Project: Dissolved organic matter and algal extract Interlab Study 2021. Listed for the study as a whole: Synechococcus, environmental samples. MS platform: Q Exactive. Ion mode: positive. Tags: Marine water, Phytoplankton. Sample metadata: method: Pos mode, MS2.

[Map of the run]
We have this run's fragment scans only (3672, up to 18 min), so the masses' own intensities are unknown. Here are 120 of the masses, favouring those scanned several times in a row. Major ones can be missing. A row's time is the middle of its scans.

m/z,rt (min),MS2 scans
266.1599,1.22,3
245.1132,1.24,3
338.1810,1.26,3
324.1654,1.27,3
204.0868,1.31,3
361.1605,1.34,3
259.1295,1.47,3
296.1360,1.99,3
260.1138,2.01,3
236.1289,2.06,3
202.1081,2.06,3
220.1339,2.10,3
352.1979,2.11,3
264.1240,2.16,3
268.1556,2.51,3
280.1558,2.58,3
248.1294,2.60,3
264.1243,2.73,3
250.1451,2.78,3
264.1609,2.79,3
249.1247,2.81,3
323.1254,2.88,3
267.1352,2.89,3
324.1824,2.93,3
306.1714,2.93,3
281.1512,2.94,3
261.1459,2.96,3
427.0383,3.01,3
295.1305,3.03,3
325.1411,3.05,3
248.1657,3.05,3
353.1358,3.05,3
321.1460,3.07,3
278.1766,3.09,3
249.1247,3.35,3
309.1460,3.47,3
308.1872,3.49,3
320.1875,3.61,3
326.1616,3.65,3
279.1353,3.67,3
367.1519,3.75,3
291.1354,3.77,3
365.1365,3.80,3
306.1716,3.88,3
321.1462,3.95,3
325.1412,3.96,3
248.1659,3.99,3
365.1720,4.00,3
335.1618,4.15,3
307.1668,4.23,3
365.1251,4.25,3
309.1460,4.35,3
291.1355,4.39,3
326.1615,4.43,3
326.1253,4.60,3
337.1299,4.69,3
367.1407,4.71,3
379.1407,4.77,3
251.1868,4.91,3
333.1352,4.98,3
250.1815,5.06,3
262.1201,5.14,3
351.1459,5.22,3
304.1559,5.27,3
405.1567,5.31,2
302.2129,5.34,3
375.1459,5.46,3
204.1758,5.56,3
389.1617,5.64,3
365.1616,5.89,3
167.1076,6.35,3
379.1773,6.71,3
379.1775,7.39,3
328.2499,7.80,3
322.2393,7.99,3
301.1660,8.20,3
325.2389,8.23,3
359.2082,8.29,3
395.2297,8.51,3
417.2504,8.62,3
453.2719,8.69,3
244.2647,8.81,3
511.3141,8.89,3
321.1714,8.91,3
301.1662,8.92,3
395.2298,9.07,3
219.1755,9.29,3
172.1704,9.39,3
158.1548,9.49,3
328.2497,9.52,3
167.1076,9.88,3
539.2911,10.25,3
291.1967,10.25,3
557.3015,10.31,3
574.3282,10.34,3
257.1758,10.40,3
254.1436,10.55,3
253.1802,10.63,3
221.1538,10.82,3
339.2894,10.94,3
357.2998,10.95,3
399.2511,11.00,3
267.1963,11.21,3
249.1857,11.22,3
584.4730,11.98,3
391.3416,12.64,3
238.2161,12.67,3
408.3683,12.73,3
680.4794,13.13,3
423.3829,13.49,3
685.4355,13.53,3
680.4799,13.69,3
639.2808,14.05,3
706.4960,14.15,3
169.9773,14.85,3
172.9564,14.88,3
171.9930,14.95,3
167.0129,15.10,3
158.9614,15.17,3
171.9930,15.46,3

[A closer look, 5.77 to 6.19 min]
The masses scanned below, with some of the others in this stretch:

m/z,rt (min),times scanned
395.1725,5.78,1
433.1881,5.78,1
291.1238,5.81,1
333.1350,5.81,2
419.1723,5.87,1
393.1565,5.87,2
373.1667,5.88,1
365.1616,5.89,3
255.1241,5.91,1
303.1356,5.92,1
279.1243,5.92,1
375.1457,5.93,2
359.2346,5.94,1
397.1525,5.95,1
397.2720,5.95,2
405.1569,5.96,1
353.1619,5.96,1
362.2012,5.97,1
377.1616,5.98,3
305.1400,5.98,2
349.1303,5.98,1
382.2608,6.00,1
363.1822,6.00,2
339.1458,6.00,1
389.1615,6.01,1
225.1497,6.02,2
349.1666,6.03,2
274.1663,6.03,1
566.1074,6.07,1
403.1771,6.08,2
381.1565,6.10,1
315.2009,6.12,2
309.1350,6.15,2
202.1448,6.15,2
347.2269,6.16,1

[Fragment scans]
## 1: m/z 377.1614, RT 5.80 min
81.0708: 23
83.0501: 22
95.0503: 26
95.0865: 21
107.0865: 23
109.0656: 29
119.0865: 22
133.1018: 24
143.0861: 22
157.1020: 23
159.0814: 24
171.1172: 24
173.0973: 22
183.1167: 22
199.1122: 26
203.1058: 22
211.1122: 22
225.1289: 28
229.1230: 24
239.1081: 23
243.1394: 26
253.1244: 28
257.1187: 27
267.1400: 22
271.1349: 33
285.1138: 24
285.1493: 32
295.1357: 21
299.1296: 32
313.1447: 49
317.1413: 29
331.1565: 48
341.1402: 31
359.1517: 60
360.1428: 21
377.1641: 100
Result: Ion formula C20H25O7+; adduct and structure open.
Peaks:
- m/z 377.1641 C20H25O7+ (precursor)
- m/z 359.1517 C20H23O6+ (H2O lost)
- m/z 341.1402 C20H21O5+ (2 H2O lost)
- m/z 331.1565 C19H23O5+ (CH2O2 lost)
- m/z 317.1413 C18H21O5+ (C2H4O2 lost)
- m/z 313.1447 C19H21O4+ (CH2O2 + H2O lost)
- m/z 299.1296 C18H19O4+ (C2H6O3 lost)
- m/z 295.1357 C19H19O3+
- m/z 285.1493 C18H21O3+ (C2H4O4 lost)
- m/z 285.1138 C17H17O4+ (C3H8O3 lost)
- m/z 271.1349 C17H19O3+
- m/z 267.1400 C18H19O2+
- m/z 257.1187 C16H17O3+
- m/z 253.1244 C17H17O2+
- m/z 243.1394 C16H19O2+
- m/z 239.1081 C16H15O2+
- m/z 229.1230 C15H17O2+
- m/z 225.1289 C16H17O+
- m/z 211.1122 C15H15O+
- m/z 199.1122 C14H15O+
- m/z 173.0973 C12H13O+
- m/z 171.1172 C13H15+
- m/z 159.0814 C11H11O+
- m/z 157.1020 C12H13+
- m/z 143.0861 C11H11+
- m/z 119.0865 C9H11+
- m/z 109.0656 C7H9O+
- m/z 107.0865 C8H11+
- m/z 95.0865 C7H11+
- m/z 95.0503 C6H7O+
- m/z 83.0501 C5H7O+
- m/z 81.0708 C6H9+

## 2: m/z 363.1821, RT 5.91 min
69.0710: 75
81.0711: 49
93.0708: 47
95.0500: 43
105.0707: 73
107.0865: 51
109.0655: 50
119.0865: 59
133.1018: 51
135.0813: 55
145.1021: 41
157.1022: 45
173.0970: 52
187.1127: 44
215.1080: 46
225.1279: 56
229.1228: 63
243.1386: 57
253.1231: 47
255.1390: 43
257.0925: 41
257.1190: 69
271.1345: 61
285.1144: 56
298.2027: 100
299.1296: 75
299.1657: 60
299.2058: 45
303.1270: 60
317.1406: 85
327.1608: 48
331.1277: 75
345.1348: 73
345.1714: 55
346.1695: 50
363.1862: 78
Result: Ion C20H27O6+, likely [M+H]+ of C20H26O6; structure open.
Peaks:
- m/z 363.1862 C20H27O6+ (precursor)
- m/z 345.1714 C20H25O5+ (H2O lost)
- m/z 327.1608 C20H23O4+ (2 H2O lost)
- m/z 317.1406 C18H21O5+ (C2H6O lost)
- m/z 299.1657 C19H23O3+ (CH2O2 + H2O lost)
- m/z 299.1296 C18H19O4+
- m/z 285.1144 C17H17O4+
- m/z 271.1345 C17H19O3+ (C3H8O3 lost)
- m/z 257.1190 C16H17O3+
- m/z 255.1390 C17H19O2+
- m/z 253.1231 C17H17O2+
- m/z 243.1386 C16H19O2+
- m/z 229.1228 C15H17O2+
- m/z 225.1279 C16H17O+
- m/z 215.1080 C14H15O2+
- m/z 187.1127 C13H15O+
- m/z 173.0970 C12H13O+
- m/z 157.1022 C12H13+
- m/z 145.1021 C11H13+
- m/z 119.0865 C9H11+
- m/z 109.0655 C7H9O+
- m/z 107.0865 C8H11+
- m/z 105.0707 C8H9+
- m/z 95.0500 C6H7O+
- m/z 93.0708 C7H9+
- m/z 81.0711 C6H9+
- m/z 69.0710 C5H9+

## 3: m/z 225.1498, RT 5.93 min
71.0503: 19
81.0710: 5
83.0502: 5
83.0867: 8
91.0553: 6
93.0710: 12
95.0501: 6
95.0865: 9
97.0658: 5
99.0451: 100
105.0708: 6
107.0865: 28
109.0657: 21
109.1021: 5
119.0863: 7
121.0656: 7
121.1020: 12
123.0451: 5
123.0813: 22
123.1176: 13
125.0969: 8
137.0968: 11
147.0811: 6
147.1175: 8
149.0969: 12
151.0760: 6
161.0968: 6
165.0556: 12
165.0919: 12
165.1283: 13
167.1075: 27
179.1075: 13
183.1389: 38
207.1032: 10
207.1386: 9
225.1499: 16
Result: Ion C13H21O3+, likely [M+H]+ of C13H20O3; structure open.
Peaks:
- m/z 225.1499 C13H21O3+ (precursor)
- m/z 207.1386 C13H19O2+ (H2O lost)
- m/z 183.1389 C11H19O2+ (C2H2O lost)
- m/z 179.1075 C11H15O2+ (C2H6O lost)
- m/z 167.1075 C10H15O2+ (C3H6O lost)
- m/z 165.1283 C11H17O+ (C2H4O2 lost)
- m/z 165.0919 C10H13O2+ (C3H8O lost)
- m/z 161.0968 C11H13O+
- m/z 151.0760 C9H11O2+ (C4H10O lost)
- m/z 149.0969 C10H13O+ (C3H8O2 lost)
- m/z 147.1175 C11H15+ (C2H6O3 lost)
- m/z 147.0811 C10H11O+
- m/z 137.0968 C9H13O+ (C4H8O2 lost)
- m/z 125.0969 C8H13O+
- m/z 123.1176 C9H15+
- m/z 123.0451 C7H7O2+
- m/z 121.0656 C8H9O+
- m/z 119.0863 C9H11+
- m/z 109.1021 C8H13+
- m/z 109.0657 C7H9O+
- m/z 107.0865 C8H11+
- m/z 105.0708 C8H9+
- m/z 99.0451 C5H7O2+
- m/z 97.0658 C6H9O+
- m/z 95.0865 C7H11+
- m/z 95.0501 C6H7O+
- m/z 93.0710 C7H9+
- m/z 91.0553 C7H7+
- m/z 83.0867 C6H11+
- m/z 83.0502 C5H7O+
- m/z 81.0710 C6H9+
- m/z 71.0503 C4H7O+

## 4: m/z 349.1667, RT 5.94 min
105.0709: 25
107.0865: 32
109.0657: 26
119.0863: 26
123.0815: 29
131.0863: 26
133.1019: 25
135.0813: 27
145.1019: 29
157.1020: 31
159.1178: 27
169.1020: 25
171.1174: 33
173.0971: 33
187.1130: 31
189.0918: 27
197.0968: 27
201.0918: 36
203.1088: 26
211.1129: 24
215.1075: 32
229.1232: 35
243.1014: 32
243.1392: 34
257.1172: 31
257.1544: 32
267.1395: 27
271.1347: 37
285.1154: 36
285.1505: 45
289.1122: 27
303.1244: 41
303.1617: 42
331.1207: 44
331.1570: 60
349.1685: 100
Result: Ion C19H25O6+, likely [M+H]+ of C19H24O6; structure open.
Peaks:
- m/z 349.1685 C19H25O6+ (precursor)
- m/z 331.1570 C19H23O5+ (H2O lost)
- m/z 303.1617 C18H23O4+ (CH2O2 lost)
- m/z 303.1244 C17H19O5+ (C2H6O lost)
- m/z 285.1505 C18H21O3+ (CH2O2 + H2O lost)
- m/z 285.1154 C17H17O4+
- m/z 271.1347 C17H19O3+ (C2H6O3 lost)
- m/z 267.1395 C18H19O2+
- m/z 257.1544 C17H21O2+ (C2H4O4 lost)
- m/z 257.1172 C16H17O3+ (C3H8O3 lost)
- m/z 243.1392 C16H19O2+
- m/z 229.1232 C15H17O2+
- m/z 215.1075 C14H15O2+
- m/z 211.1129 C15H15O+
- m/z 203.1088 C13H15O2+
- m/z 201.0918 C13H13O2+
- m/z 197.0968 C14H13O+
- m/z 189.0918 C12H13O2+
- m/z 187.1130 C13H15O+
- m/z 173.0971 C12H13O+
- m/z 171.1174 C13H15+
- m/z 169.1020 C13H13+
- m/z 159.1178 C12H15+
- m/z 157.1020 C12H13+
- m/z 145.1019 C11H13+
- m/z 131.0863 C10H11+
- m/z 119.0863 C9H11+
- m/z 109.0657 C7H9O+
- m/z 107.0865 C8H11+
- m/z 105.0709 C8H9+

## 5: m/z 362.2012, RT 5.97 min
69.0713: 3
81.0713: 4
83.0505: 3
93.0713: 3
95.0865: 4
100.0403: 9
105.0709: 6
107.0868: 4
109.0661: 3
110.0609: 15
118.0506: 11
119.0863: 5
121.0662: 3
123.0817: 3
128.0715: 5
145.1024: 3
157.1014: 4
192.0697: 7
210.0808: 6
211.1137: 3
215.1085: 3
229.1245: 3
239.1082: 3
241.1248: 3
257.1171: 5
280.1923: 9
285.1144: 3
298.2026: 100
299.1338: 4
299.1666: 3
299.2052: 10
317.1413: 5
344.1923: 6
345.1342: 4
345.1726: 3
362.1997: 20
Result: Tentative formulas, best first: C17H32NO5S+ 0.82. The first would be C17H31NO5S as [M+H]+. Assuming C17H32NO5S+: assigned product ions: 344.1923 C17H30NO4S+, 299.1338 C15H23O4S+, 298.2026 C16H28NO4+, 280.1923 C16H26NO3+, 210.0808 C7H16NO4S+, 192.0697 C7H14NO3S+, 128.0715 C6H10NO2+, 119.0863 C9H11+, 118.0506 C4H8NO3+, 110.0609 C6H8NO+, 105.0709 C8H9+, 100.0403 C4H6NO2+. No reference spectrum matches.

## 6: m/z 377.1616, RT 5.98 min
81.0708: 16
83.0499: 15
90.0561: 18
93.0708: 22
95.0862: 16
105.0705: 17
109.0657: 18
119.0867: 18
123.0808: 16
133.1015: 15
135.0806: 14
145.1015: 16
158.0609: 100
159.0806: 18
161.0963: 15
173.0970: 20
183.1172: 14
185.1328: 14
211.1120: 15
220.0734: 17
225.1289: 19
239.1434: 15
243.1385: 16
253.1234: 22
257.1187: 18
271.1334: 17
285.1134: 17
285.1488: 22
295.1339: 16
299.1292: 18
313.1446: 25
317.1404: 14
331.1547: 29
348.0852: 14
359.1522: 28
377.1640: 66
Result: Ion C20H25O7+, likely [M+H]+ of C20H24O7; structure open.
Peaks:
- m/z 377.1640 C20H25O7+ (precursor)
- m/z 359.1522 C20H23O6+ (H2O lost)
- m/z 331.1547 C19H23O5+ (CH2O2 lost)
- m/z 317.1404 C18H21O5+ (C2H4O2 lost)
- m/z 313.1446 C19H21O4+ (CH2O2 + H2O lost)
- m/z 299.1292 C18H19O4+ (C2H6O3 lost)
- m/z 295.1339 C19H19O3+
- m/z 285.1488 C18H21O3+ (C2H4O4 lost)
- m/z 285.1134 C17H17O4+ (C3H8O3 lost)
- m/z 271.1334 C17H19O3+
- m/z 257.1187 C16H17O3+
- m/z 253.1234 C17H17O2+
- m/z 243.1385 C16H19O2+
- m/z 239.1434 C17H19O+
- m/z 225.1289 C16H17O+
- m/z 220.0734 C12H12O4+•
- m/z 211.1120 C15H15O+
- m/z 185.1328 C14H17+
- m/z 183.1172 C14H15+
- m/z 173.0970 C12H13O+
- m/z 161.0963 C11H13O+
- m/z 159.0806 C11H11O+
- m/z 145.1015 C11H13+
- m/z 119.0867 C9H11+
- m/z 109.0657 C7H9O+
- m/z 105.0705 C8H9+
- m/z 95.0862 C7H11+
- m/z 93.0708 C7H9+
- m/z 83.0499 C5H7O+
- m/z 81.0708 C6H9+

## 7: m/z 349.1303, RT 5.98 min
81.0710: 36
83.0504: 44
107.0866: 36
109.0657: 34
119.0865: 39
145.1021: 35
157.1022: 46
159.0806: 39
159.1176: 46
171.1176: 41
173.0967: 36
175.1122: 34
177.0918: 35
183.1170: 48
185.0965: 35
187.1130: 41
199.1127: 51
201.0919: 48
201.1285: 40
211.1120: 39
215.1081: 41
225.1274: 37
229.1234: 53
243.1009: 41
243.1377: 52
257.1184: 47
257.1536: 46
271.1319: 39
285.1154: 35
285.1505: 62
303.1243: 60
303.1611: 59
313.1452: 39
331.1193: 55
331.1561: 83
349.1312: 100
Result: Best ion formula, uncertain: C18H21O7+.
Peaks:
- m/z 349.1312 C18H21O7+ (precursor)
- m/z 331.1193 C18H19O6+ (H2O lost)
- m/z 303.1243 C17H19O5+ (CH2O2 lost)
- m/z 285.1154 C17H17O4+ (CH2O2 + H2O lost)
- m/z 257.1184 C16H17O3+ (C2H4O4 lost)
- m/z 229.1234 C15H17O2+
- m/z 225.1274 C16H17O+
- m/z 215.1081 C14H15O2+
- m/z 211.1120 C15H15O+
- m/z 201.1285 C14H17O+
- m/z 201.0919 C13H13O2+
- m/z 199.1127 C14H15O+
- m/z 187.1130 C13H15O+
- m/z 185.0965 C13H13O+
- m/z 183.1170 C14H15+
- m/z 177.0918 C11H13O2+
- m/z 175.1122 C12H15O+
- m/z 173.0967 C12H13O+
- m/z 171.1176 C13H15+
- m/z 159.1176 C12H15+
- m/z 159.0806 C11H11O+
- m/z 157.1022 C12H13+
- m/z 145.1021 C11H13+
- m/z 119.0865 C9H11+
- m/z 109.0657 C7H9O+
- m/z 107.0866 C8H11+
- m/z 83.0504 C5H7O+
- m/z 81.0710 C6H9+

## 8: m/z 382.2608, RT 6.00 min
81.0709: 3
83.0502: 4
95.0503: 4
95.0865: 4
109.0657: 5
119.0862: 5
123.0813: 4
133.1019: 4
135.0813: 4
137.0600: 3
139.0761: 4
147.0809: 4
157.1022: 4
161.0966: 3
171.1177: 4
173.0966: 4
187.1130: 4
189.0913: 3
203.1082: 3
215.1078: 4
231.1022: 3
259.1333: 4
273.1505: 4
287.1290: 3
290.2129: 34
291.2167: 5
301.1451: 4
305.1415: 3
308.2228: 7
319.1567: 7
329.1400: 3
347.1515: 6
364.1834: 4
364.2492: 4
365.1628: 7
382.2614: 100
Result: Best ion formula, uncertain: C21H36NO5+.
Peaks:
- m/z 382.2614 C21H36NO5+ (precursor)
- m/z 364.2492 C21H34NO4+ (H2O lost)
- m/z 308.2228 C18H30NO3+ (C3H6O2 lost)
- m/z 290.2129 C18H28NO2+ (C3H8O3 lost)
- m/z 203.1082 C13H15O2+
- m/z 189.0913 C12H13O2+
- m/z 187.1130 C13H15O+
- m/z 173.0966 C12H13O+
- m/z 171.1177 C13H15+
- m/z 161.0966 C11H13O+
- m/z 157.1022 C12H13+
- m/z 147.0809 C10H11O+
- m/z 139.0761 C8H11O2+
- m/z 137.0600 C8H9O2+
- m/z 119.0862 C9H11+
- m/z 109.0657 C7H9O+
- m/z 95.0865 C7H11+
- m/z 95.0503 C6H7O+
- m/z 83.0502 C5H7O+
- m/z 81.0709 C6H9+

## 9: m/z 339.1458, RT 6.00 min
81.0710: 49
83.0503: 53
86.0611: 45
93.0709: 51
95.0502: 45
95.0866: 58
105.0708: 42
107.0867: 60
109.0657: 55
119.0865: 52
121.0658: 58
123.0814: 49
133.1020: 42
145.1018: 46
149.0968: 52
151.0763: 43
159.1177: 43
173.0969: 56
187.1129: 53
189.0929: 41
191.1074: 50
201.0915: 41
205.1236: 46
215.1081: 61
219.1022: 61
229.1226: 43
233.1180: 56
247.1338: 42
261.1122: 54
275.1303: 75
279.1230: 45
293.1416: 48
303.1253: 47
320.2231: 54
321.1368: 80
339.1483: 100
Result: Ion C17H23O7+, likely [M+H]+ of C17H22O7; structure open.
Peaks:
- m/z 339.1483 C17H23O7+ (precursor)
- m/z 321.1368 C17H21O6+ (H2O lost)
- m/z 303.1253 C17H19O5+ (2 H2O lost)
- m/z 293.1416 C16H21O5+ (CH2O2 lost)
- m/z 279.1230 C15H19O5+ (C2H4O2 lost)
- m/z 275.1303 C16H19O4+ (CH2O2 + H2O lost)
- m/z 261.1122 C15H17O4+ (C2H6O3 lost)
- m/z 247.1338 C15H19O3+ (C2H4O4 lost)
- m/z 233.1180 C14H17O3+
- m/z 229.1226 C15H17O2+
- m/z 219.1022 C13H15O3+
- m/z 215.1081 C14H15O2+
- m/z 205.1236 C13H17O2+
- m/z 201.0915 C13H13O2+
- m/z 191.1074 C12H15O2+
- m/z 189.0929 C12H13O2+
- m/z 187.1129 C13H15O+
- m/z 173.0969 C12H13O+
- m/z 159.1177 C12H15+
- m/z 151.0763 C9H11O2+
- m/z 149.0968 C10H13O+
- m/z 145.1018 C11H13+
- m/z 121.0658 C8H9O+
- m/z 119.0865 C9H11+
- m/z 109.0657 C7H9O+
- m/z 107.0867 C8H11+
- m/z 105.0708 C8H9+
- m/z 95.0866 C7H11+
- m/z 95.0502 C6H7O+
- m/z 93.0709 C7H9+
- m/z 83.0503 C5H7O+
- m/z 81.0710 C6H9+

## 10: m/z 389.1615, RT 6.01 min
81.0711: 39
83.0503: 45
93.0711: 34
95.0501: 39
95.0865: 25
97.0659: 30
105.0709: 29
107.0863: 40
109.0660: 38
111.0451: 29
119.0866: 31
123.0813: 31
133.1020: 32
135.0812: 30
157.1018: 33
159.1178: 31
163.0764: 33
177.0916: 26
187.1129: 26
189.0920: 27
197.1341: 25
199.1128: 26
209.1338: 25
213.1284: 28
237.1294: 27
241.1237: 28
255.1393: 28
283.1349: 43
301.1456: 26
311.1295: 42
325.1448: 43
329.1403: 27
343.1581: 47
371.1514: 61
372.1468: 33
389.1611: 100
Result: Ion formula C21H25O7+; adduct and structure open.
Peaks:
- m/z 389.1611 C21H25O7+ (precursor)
- m/z 371.1514 C21H23O6+ (H2O lost)
- m/z 343.1581 C20H23O5+ (CH2O2 lost)
- m/z 329.1403 C19H21O5+ (C2H4O2 lost)
- m/z 325.1448 C20H21O4+ (CH2O2 + H2O lost)
- m/z 311.1295 C19H19O4+ (C2H6O3 lost)
- m/z 301.1456 C18H21O4+ (C3H4O3 lost)
- m/z 283.1349 C18H19O3+
- m/z 255.1393 C17H19O2+
- m/z 241.1237 C16H17O2+
- m/z 237.1294 C17H17O+
- m/z 213.1284 C15H17O+
- m/z 209.1338 C16H17+
- m/z 199.1128 C14H15O+
- m/z 197.1341 C15H17+
- m/z 189.0920 C12H13O2+
- m/z 187.1129 C13H15O+
- m/z 177.0916 C11H13O2+
- m/z 163.0764 C10H11O2+
- m/z 159.1178 C12H15+
- m/z 157.1018 C12H13+
- m/z 119.0866 C9H11+
- m/z 111.0451 C6H7O2+
- m/z 109.0660 C7H9O+
- m/z 107.0863 C8H11+
- m/z 105.0709 C8H9+
- m/z 97.0659 C6H9O+
- m/z 95.0865 C7H11+
- m/z 95.0501 C6H7O+
- m/z 93.0711 C7H9+
- m/z 83.0503 C5H7O+
- m/z 81.0711 C6H9+

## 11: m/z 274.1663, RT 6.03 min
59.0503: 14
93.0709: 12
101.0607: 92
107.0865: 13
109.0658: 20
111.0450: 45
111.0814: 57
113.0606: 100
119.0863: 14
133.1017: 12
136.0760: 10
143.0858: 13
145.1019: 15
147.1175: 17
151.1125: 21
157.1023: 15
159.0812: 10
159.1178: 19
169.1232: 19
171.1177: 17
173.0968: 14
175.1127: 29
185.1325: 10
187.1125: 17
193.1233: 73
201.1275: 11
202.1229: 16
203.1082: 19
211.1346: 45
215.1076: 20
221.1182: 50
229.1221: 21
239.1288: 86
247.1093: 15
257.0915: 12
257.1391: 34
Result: Ion formula C13H24NO5+; adduct and structure open.
Peaks:
- m/z 257.1391 C13H21O5+ (NH3 lost)
- m/z 239.1288 C13H19O4+ (H2O + NH3 lost)
- m/z 221.1182 C13H17O3+ (2 H2O + NH3 lost)
- m/z 211.1346 C12H19O3+ (CH5NO2 lost)
- m/z 203.1082 C13H15O2+
- m/z 202.1229 C13H16NO+
- m/z 193.1233 C12H17O2+
- m/z 175.1127 C12H15O+
- m/z 173.0968 C12H13O+
- m/z 169.1232 C10H17O2+
- m/z 159.1178 C12H15+
- m/z 159.0812 C11H11O+
- m/z 157.1023 C12H13+
- m/z 151.1125 C10H15O+
- m/z 147.1175 C11H15+
- m/z 145.1019 C11H13+
- m/z 143.0858 C11H11+
- m/z 119.0863 C9H11+
- m/z 113.0606 C6H9O2+
- m/z 111.0814 C7H11O+
- m/z 111.0450 C6H7O2+
- m/z 109.0658 C7H9O+
- m/z 107.0865 C8H11+
- m/z 101.0607 C5H9O2+
- m/z 93.0709 C7H9+
- m/z 59.0503 C3H7O+

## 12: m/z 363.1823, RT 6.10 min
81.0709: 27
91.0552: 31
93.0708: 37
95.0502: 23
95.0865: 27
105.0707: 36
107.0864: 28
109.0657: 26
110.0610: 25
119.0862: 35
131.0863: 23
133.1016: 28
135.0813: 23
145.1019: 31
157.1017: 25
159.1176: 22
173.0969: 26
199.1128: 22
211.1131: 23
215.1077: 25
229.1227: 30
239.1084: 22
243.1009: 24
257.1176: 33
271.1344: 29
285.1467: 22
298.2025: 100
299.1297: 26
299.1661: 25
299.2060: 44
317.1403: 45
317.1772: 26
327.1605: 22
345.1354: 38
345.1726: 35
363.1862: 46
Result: Ion C20H27O6+, likely [M+H]+ of C20H26O6; structure open.
Peaks:
- m/z 363.1862 C20H27O6+ (precursor)
- m/z 345.1726 C20H25O5+ (H2O lost)
- m/z 327.1605 C20H23O4+ (2 H2O lost)
- m/z 317.1772 C19H25O4+ (CH2O2 lost)
- m/z 317.1403 C18H21O5+ (C2H6O lost)
- m/z 299.1661 C19H23O3+ (CH2O2 + H2O lost)
- m/z 299.1297 C18H19O4+
- m/z 271.1344 C17H19O3+ (C3H8O3 lost)
- m/z 257.1176 C16H17O3+
- m/z 229.1227 C15H17O2+
- m/z 215.1077 C14H15O2+
- m/z 211.1131 C15H15O+
- m/z 199.1128 C14H15O+
- m/z 173.0969 C12H13O+
- m/z 159.1176 C12H15+
- m/z 157.1017 C12H13+
- m/z 145.1019 C11H13+
- m/z 131.0863 C10H11+
- m/z 119.0862 C9H11+
- m/z 109.0657 C7H9O+
- m/z 107.0864 C8H11+
- m/z 105.0707 C8H9+
- m/z 95.0865 C7H11+
- m/z 95.0502 C6H7O+
- m/z 93.0708 C7H9+
- m/z 91.0552 C7H7+
- m/z 81.0709 C6H9+

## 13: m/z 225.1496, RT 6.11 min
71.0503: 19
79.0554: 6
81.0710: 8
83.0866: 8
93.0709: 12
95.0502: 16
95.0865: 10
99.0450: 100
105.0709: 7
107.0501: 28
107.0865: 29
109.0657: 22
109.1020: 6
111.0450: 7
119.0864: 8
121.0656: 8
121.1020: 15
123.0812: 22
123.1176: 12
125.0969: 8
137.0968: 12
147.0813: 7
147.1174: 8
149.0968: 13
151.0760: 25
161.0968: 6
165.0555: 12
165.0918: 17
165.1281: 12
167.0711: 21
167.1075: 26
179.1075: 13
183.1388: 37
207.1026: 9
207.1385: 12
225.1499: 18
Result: Ion formula C13H21O3+; adduct and structure open.
Peaks:
- m/z 225.1499 C13H21O3+ (precursor)
- m/z 207.1385 C13H19O2+ (H2O lost)
- m/z 183.1388 C11H19O2+ (C2H2O lost)
- m/z 179.1075 C11H15O2+ (C2H6O lost)
- m/z 167.1075 C10H15O2+ (C3H6O lost)
- m/z 167.0711 C9H11O3+ (C4H10 lost)
- m/z 165.1281 C11H17O+ (C2H4O2 lost)
- m/z 165.0918 C10H13O2+ (C3H8O lost)
- m/z 161.0968 C11H13O+
- m/z 151.0760 C9H11O2+ (C4H10O lost)
- m/z 149.0968 C10H13O+ (C3H8O2 lost)
- m/z 147.1174 C11H15+ (C2H6O3 lost)
- m/z 147.0813 C10H11O+
- m/z 137.0968 C9H13O+ (C4H8O2 lost)
- m/z 125.0969 C8H13O+
- m/z 123.1176 C9H15+
- m/z 121.0656 C8H9O+
- m/z 119.0864 C9H11+
- m/z 111.0450 C6H7O2+
- m/z 109.1020 C8H13+
- m/z 109.0657 C7H9O+
- m/z 107.0865 C8H11+
- m/z 107.0501 C7H7O+
- m/z 105.0709 C8H9+
- m/z 99.0450 C5H7O2+
- m/z 95.0865 C7H11+
- m/z 95.0502 C6H7O+
- m/z 93.0709 C7H9+
- m/z 83.0866 C6H11+
- m/z 81.0710 C6H9+
- m/z 79.0554 C6H7+
- m/z 71.0503 C4H7O+

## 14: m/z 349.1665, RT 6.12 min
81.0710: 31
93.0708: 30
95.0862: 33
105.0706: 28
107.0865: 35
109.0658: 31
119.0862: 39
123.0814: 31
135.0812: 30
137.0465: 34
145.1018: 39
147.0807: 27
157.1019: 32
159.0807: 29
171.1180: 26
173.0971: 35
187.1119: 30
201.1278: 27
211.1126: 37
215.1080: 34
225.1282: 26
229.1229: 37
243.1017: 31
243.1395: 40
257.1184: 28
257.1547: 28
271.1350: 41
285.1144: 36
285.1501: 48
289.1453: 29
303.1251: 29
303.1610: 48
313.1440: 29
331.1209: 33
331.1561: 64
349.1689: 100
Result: Best ion formula, uncertain: C19H25O6+. This scan alone may not settle the call.
Peaks:
- m/z 349.1689 C19H25O6+ (precursor)
- m/z 331.1561 C19H23O5+ (H2O lost)
- m/z 313.1440 C19H21O4+ (2 H2O lost)
- m/z 303.1610 C18H23O4+ (CH2O2 lost)
- m/z 303.1251 C17H19O5+ (C2H6O lost)
- m/z 289.1453 C17H21O4+ (C2H4O2 lost)
- m/z 285.1501 C18H21O3+ (CH2O2 + H2O lost)
- m/z 285.1144 C17H17O4+
- m/z 271.1350 C17H19O3+ (C2H6O3 lost)
- m/z 257.1547 C17H21O2+ (C2H4O4 lost)
- m/z 257.1184 C16H17O3+ (C3H8O3 lost)
- m/z 243.1395 C16H19O2+
- m/z 243.1017 C15H15O3+
- m/z 229.1229 C15H17O2+
- m/z 225.1282 C16H17O+
- m/z 215.1080 C14H15O2+
- m/z 211.1126 C15H15O+
- m/z 201.1278 C14H17O+
- m/z 187.1119 C13H15O+
- m/z 173.0971 C12H13O+
- m/z 171.1180 C13H15+
- m/z 159.0807 C11H11O+
- m/z 157.1019 C12H13+
- m/z 147.0807 C10H11O+
- m/z 145.1018 C11H13+
- m/z 119.0862 C9H11+
- m/z 109.0658 C7H9O+
- m/z 107.0865 C8H11+
- m/z 105.0706 C8H9+
- m/z 95.0862 C7H11+
- m/z 93.0708 C7H9+
- m/z 81.0710 C6H9+

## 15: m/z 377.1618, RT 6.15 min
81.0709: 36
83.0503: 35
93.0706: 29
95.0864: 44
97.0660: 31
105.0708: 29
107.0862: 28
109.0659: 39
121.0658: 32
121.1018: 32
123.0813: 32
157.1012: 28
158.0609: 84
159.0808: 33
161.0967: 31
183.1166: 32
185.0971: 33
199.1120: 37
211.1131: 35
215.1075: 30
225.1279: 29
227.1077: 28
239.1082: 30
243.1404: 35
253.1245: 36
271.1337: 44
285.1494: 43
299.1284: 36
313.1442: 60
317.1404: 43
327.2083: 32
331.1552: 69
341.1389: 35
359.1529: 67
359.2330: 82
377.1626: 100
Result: Ion C20H25O7+, likely [M+H]+ of C20H24O7; structure open.
Peaks:
- m/z 377.1626 C20H25O7+ (precursor)
- m/z 359.1529 C20H23O6+ (H2O lost)
- m/z 341.1389 C20H21O5+ (2 H2O lost)
- m/z 331.1552 C19H23O5+ (CH2O2 lost)
- m/z 317.1404 C18H21O5+ (C2H4O2 lost)
- m/z 313.1442 C19H21O4+ (CH2O2 + H2O lost)
- m/z 299.1284 C18H19O4+ (C2H6O3 lost)
- m/z 285.1494 C18H21O3+ (C2H4O4 lost)
- m/z 271.1337 C17H19O3+
- m/z 253.1245 C17H17O2+
- m/z 243.1404 C16H19O2+
- m/z 239.1082 C16H15O2+
- m/z 227.1077 C15H15O2+
- m/z 225.1279 C16H17O+
- m/z 215.1075 C14H15O2+
- m/z 211.1131 C15H15O+
- m/z 199.1120 C14H15O+
- m/z 185.0971 C13H13O+
- m/z 161.0967 C11H13O+
- m/z 159.0808 C11H11O+
- m/z 157.1012 C12H13+
- m/z 121.0658 C8H9O+
- m/z 109.0659 C7H9O+
- m/z 107.0862 C8H11+
- m/z 105.0708 C8H9+
- m/z 97.0660 C6H9O+
- m/z 95.0864 C7H11+
- m/z 93.0706 C7H9+
- m/z 83.0503 C5H7O+
- m/z 81.0709 C6H9+

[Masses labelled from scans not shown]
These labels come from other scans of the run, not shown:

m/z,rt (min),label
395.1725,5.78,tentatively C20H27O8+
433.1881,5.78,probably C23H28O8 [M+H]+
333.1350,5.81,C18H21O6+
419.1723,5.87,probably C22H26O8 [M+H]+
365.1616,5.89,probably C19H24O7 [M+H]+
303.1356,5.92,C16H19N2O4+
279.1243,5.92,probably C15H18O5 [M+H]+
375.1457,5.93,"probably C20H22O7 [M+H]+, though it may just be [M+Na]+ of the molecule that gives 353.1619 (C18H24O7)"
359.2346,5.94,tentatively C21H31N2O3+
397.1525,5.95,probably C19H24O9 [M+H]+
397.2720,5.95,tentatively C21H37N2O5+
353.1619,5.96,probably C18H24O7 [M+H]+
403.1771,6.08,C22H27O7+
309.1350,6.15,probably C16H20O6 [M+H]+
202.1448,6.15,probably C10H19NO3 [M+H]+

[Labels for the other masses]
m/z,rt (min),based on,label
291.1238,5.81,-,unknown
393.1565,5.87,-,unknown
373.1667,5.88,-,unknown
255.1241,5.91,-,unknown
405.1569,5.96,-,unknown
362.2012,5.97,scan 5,unknown
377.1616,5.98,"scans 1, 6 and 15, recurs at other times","probably C20H24O7 [M+H]+ (perhaps background, or a peak's tail)"
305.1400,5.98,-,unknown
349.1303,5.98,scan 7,tentatively C18H21O7+
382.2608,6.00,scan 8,tentatively C21H36NO5+
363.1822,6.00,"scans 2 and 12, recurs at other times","probably C20H26O6 [M+H]+ (perhaps background, or a peak's tail)"
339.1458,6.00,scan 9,probably C17H22O7 [M+H]+
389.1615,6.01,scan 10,C21H25O7+
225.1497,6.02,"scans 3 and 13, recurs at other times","probably C13H20O3 [M+H]+ (perhaps background, or a peak's tail)"
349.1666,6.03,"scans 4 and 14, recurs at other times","probably C19H24O6 [M+H]+ (perhaps background, or a peak's tail)"
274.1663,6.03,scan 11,C13H24NO5+
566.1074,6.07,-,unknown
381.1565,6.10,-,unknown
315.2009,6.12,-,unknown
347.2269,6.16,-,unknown